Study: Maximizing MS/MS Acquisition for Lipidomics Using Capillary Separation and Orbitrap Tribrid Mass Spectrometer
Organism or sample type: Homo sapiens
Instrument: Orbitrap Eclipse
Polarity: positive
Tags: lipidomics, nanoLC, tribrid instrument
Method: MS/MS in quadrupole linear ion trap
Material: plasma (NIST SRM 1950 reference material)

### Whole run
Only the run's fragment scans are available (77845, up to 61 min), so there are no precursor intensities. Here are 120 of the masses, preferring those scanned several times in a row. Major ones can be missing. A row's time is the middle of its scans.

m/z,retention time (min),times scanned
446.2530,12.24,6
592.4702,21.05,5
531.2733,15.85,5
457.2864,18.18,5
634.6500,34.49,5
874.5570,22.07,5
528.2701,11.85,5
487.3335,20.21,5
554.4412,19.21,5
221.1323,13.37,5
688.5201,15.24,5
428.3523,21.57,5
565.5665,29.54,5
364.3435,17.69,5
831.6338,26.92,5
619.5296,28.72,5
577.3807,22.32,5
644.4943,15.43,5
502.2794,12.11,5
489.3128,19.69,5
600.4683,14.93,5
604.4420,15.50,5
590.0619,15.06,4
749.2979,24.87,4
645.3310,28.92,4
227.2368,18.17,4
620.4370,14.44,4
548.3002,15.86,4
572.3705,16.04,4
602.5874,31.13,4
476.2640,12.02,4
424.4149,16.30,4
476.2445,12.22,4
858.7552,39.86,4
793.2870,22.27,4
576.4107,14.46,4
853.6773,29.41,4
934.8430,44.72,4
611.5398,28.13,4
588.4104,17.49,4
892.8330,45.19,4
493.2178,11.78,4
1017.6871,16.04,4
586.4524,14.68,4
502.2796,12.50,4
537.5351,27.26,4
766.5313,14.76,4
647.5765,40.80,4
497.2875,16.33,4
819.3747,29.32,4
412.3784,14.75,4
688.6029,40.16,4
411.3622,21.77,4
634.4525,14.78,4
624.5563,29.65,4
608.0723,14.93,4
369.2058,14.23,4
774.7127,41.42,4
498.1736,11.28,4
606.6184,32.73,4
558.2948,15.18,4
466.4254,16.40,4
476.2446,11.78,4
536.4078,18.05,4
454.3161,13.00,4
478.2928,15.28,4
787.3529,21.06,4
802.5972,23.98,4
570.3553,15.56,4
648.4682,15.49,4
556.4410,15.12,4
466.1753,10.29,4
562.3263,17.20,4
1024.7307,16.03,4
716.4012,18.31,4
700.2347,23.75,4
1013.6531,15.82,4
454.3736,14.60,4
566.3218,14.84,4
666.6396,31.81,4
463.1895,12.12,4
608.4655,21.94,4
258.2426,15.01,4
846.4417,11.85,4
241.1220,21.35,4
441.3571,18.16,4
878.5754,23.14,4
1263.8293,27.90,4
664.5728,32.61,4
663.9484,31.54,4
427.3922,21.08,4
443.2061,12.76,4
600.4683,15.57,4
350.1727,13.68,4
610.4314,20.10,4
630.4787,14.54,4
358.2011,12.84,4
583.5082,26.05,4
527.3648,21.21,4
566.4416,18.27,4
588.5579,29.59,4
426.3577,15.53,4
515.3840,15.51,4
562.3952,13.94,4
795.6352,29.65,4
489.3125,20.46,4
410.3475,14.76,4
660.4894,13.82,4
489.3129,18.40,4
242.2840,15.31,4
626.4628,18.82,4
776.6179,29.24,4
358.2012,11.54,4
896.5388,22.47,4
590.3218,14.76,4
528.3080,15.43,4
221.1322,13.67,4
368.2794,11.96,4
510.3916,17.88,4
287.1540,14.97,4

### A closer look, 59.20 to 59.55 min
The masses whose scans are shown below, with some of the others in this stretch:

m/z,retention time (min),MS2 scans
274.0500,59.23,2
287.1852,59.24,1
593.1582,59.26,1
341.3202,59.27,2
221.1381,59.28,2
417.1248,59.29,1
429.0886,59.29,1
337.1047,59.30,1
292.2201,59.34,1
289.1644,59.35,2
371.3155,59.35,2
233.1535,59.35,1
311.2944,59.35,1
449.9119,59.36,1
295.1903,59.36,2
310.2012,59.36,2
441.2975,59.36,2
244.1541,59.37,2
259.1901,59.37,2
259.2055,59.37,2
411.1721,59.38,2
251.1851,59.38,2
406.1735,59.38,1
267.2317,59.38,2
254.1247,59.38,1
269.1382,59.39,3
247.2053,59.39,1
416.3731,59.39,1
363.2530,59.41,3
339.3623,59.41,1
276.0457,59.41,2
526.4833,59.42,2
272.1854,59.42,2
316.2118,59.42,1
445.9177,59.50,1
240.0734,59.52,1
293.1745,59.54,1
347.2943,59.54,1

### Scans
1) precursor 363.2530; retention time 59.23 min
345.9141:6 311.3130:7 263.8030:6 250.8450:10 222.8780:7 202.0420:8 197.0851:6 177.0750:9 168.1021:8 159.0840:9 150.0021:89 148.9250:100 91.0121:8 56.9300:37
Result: Ion formula probably C22H35O4+. Some main peaks are unassigned, so the spectrum may be mixed.

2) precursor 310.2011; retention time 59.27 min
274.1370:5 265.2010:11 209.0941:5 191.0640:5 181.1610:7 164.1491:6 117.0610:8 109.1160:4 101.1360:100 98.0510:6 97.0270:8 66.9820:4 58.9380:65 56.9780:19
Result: Ion formula probably C17H28NO4+. Some main peaks are unassigned, so the spectrum may be mixed.

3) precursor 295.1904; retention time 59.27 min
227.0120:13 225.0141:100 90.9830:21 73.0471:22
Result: Likely siloxane background ion. A better scan would help confirm this.

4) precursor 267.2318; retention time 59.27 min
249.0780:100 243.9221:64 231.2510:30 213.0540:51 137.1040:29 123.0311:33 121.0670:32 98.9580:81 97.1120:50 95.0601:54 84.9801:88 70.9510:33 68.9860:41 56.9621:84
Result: Ion formula probably C17H31O2+. A better scan would help confirm this. Some main peaks are unassigned, so the spectrum may be mixed.

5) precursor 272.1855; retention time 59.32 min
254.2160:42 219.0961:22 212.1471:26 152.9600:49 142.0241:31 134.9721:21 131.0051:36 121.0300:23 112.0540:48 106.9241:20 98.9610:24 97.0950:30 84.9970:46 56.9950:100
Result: No confident formula. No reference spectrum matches.

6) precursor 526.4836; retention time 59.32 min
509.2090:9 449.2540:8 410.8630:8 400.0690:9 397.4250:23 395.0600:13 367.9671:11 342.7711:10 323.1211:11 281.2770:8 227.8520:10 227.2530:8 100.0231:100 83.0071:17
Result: Ion formula probably C32H64NO4+. A better scan would help confirm this. Some main peaks are unassigned, so the spectrum may be mixed.

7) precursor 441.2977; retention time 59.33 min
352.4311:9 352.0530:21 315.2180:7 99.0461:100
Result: Ion formula probably C26H42NaO4+. Some main peaks are unassigned, so the spectrum may be mixed.

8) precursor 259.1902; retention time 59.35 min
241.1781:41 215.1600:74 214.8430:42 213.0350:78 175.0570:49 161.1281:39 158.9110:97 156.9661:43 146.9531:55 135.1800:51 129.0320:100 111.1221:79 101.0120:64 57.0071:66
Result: Mass differences fit H2O to 241.1781. No confident formula. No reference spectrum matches.

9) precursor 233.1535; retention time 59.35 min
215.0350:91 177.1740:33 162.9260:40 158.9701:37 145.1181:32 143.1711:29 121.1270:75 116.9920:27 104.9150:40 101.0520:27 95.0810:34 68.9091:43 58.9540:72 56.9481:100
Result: Ion formula probably C15H21O2+. Some main peaks are unassigned, so the spectrum may be mixed.

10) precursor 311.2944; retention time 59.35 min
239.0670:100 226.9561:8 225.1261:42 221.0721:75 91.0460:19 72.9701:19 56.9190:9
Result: Ion formula probably C20H39O2+. Some main peaks are unassigned, so the spectrum may be mixed.

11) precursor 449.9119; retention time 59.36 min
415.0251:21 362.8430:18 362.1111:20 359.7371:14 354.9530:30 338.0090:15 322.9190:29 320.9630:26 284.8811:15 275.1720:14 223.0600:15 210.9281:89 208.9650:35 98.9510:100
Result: Likely inorganic or metal-containing ion.

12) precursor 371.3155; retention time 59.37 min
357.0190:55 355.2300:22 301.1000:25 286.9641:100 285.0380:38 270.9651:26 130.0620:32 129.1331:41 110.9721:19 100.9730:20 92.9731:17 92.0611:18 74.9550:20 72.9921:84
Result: No confident formula. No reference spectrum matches.

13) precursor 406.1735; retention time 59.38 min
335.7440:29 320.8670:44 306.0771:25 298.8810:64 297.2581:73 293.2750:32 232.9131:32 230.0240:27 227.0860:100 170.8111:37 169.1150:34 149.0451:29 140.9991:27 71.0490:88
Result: No confident formula. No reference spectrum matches.

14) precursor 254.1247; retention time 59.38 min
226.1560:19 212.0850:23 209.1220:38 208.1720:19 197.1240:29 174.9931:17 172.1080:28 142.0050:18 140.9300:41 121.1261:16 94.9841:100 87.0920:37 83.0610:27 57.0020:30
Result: No confident formula. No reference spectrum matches.

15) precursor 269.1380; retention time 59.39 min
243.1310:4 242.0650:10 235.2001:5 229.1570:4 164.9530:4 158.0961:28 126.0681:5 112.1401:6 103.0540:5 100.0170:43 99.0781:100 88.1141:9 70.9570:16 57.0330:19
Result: No confident formula. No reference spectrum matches.

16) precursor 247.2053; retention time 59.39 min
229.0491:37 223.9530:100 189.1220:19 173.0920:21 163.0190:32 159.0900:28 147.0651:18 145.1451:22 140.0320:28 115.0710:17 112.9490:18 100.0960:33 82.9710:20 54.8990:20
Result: No confident formula. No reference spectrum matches.

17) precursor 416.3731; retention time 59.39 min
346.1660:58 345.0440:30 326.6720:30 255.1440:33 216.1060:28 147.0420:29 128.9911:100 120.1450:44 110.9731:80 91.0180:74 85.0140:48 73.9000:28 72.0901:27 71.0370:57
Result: Ion formula probably C24H50NO4+. Some main peaks are unassigned, so the spectrum may be mixed.

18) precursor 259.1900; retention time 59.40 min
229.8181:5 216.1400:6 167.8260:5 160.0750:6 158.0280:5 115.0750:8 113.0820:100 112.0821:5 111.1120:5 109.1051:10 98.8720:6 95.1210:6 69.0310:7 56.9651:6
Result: No confident formula. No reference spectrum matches.

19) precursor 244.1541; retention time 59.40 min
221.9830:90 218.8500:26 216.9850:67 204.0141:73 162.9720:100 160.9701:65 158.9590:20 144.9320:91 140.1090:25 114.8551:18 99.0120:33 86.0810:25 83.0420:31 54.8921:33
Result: Ion formula probably C12H22NO4+. A better scan would help confirm this. Some main peaks are unassigned, so the spectrum may be mixed.

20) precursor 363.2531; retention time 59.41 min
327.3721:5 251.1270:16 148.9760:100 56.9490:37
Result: Composition C22H35O4+; not identified further. A better scan would help confirm this. Some main peaks are unassigned, so the spectrum may be mixed.

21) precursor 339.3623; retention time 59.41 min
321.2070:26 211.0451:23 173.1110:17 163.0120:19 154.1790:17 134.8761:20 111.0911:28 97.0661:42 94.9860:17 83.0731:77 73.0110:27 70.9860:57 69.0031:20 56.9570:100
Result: No confident formula. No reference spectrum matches.

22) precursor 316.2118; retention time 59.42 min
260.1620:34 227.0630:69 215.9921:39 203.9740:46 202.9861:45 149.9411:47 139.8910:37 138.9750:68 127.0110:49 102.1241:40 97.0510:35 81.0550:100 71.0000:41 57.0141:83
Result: Ion formula probably C16H30NO5+. Some main peaks are unassigned, so the spectrum may be mixed.

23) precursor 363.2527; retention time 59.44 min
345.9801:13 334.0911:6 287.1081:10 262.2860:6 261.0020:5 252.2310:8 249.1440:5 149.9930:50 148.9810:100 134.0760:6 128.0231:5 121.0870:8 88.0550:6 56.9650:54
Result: Composition C22H35O4+; not identified further. A better scan would help confirm this. Some main peaks are unassigned, so the spectrum may be mixed.

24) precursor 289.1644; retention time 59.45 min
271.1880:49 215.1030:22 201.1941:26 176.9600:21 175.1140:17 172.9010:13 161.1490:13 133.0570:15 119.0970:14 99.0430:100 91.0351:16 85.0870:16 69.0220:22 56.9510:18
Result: Ion formula probably C14H25O6+. Some main peaks are unassigned, so the spectrum may be mixed.

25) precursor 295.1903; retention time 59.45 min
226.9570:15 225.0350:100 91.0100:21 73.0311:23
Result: Ion formula probably C17H27O4+. Another ion of the same compound would help confirm this. Some main peaks are unassigned, so the spectrum may be mixed.

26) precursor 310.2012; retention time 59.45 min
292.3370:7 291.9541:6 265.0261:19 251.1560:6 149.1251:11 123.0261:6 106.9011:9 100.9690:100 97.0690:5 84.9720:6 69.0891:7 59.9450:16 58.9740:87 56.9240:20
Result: Ion formula probably C17H28NO4+. Some main peaks are unassigned, so the spectrum may be mixed.

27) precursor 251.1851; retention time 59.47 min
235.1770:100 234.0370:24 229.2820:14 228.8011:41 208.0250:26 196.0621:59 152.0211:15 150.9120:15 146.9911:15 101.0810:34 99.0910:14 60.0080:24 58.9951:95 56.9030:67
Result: No confident formula. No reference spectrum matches.

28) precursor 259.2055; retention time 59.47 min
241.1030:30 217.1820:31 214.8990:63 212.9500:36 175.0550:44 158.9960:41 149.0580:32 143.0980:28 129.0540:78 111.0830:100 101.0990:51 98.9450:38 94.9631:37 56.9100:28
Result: Ion formula probably C18H27O+. A better scan would help confirm this. Some main peaks are unassigned, so the spectrum may be mixed.

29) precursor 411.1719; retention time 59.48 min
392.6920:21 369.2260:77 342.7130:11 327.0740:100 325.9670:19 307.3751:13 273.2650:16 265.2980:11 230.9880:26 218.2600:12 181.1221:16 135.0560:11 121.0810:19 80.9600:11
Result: Ion formula probably C24H28O4P+. Some main peaks are unassigned, so the spectrum may be mixed.

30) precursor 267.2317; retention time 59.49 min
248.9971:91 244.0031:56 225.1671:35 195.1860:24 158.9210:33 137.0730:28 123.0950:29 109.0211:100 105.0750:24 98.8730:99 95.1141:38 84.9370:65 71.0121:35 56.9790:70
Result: Ion formula probably C17H31O2+. Some main peaks are unassigned, so the spectrum may be mixed.

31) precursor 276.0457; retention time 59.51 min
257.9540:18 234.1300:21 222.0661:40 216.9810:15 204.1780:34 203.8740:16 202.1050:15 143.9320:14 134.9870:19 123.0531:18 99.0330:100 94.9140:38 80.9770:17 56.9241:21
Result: No confident formula. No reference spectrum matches.

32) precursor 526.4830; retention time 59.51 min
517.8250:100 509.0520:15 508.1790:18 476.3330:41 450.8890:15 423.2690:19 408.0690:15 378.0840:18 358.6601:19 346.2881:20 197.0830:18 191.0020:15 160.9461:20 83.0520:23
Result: Ion formula probably C32H64NO4+. A better scan would help confirm this. Some main peaks are unassigned, so the spectrum may be mixed.

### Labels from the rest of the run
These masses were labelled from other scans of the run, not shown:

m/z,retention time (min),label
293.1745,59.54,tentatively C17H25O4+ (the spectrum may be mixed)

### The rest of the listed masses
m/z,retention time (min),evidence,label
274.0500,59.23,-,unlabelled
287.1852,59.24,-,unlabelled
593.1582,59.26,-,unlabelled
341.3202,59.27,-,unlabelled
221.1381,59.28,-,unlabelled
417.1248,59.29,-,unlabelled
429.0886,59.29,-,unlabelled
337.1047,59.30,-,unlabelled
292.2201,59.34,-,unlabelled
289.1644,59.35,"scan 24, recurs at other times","tentatively C14H25O6+ (the spectrum may be mixed) (perhaps background, or a peak's tail)"
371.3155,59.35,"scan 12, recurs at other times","unlabelled (perhaps background, or a peak's tail)"
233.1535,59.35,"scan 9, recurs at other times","tentatively C15H21O2+ (the spectrum may be mixed) (perhaps background, or a peak's tail)"
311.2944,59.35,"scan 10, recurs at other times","tentatively C20H39O2+ (the spectrum may be mixed) (perhaps background, or a peak's tail)"
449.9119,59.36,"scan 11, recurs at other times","probably an inorganic or metal-containing ion (perhaps background, or a peak's tail)"
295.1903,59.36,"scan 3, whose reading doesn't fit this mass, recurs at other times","unlabelled (perhaps background, or a peak's tail)"
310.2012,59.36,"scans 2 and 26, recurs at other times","tentatively C17H28NO4+ (the spectrum may be mixed) (perhaps background, or a peak's tail)"
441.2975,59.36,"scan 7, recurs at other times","tentatively C26H42NaO4+ (the spectrum may be mixed) (perhaps background, or a peak's tail)"
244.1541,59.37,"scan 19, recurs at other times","tentatively C12H22NO4+ (the spectrum may be mixed) (perhaps background, or a peak's tail)"
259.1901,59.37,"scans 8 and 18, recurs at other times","unlabelled (perhaps background, or a peak's tail)"
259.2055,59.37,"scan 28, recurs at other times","tentatively C18H27O+ (the spectrum may be mixed) (perhaps background, or a peak's tail)"
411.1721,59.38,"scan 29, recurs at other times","tentatively C24H28O4P+ (the spectrum may be mixed) (perhaps background, or a peak's tail)"
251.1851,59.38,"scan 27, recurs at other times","unlabelled (perhaps background, or a peak's tail)"
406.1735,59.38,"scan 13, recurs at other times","unlabelled (perhaps background, or a peak's tail)"
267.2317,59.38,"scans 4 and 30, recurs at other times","tentatively C17H31O2+ (the spectrum may be mixed) (perhaps background, or a peak's tail)"
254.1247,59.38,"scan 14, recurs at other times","unlabelled (perhaps background, or a peak's tail)"
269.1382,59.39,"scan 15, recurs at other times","unlabelled (perhaps background, or a peak's tail)"
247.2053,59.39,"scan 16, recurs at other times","unlabelled (perhaps background, or a peak's tail)"
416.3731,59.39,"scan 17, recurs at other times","tentatively C24H50NO4+ (the spectrum may be mixed) (perhaps background, or a peak's tail)"
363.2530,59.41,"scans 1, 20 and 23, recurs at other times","tentatively C22H35O4+ (the spectrum may be mixed) (perhaps background, or a peak's tail)"
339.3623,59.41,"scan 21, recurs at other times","unlabelled (perhaps background, or a peak's tail)"
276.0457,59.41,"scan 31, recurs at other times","unlabelled (perhaps background, or a peak's tail)"
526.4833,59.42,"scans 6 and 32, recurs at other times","tentatively C32H64NO4+ (the spectrum may be mixed) (perhaps background, or a peak's tail)"
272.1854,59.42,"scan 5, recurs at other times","unlabelled (perhaps background, or a peak's tail)"
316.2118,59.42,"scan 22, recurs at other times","tentatively C16H30NO5+ (the spectrum may be mixed) (perhaps background, or a peak's tail)"
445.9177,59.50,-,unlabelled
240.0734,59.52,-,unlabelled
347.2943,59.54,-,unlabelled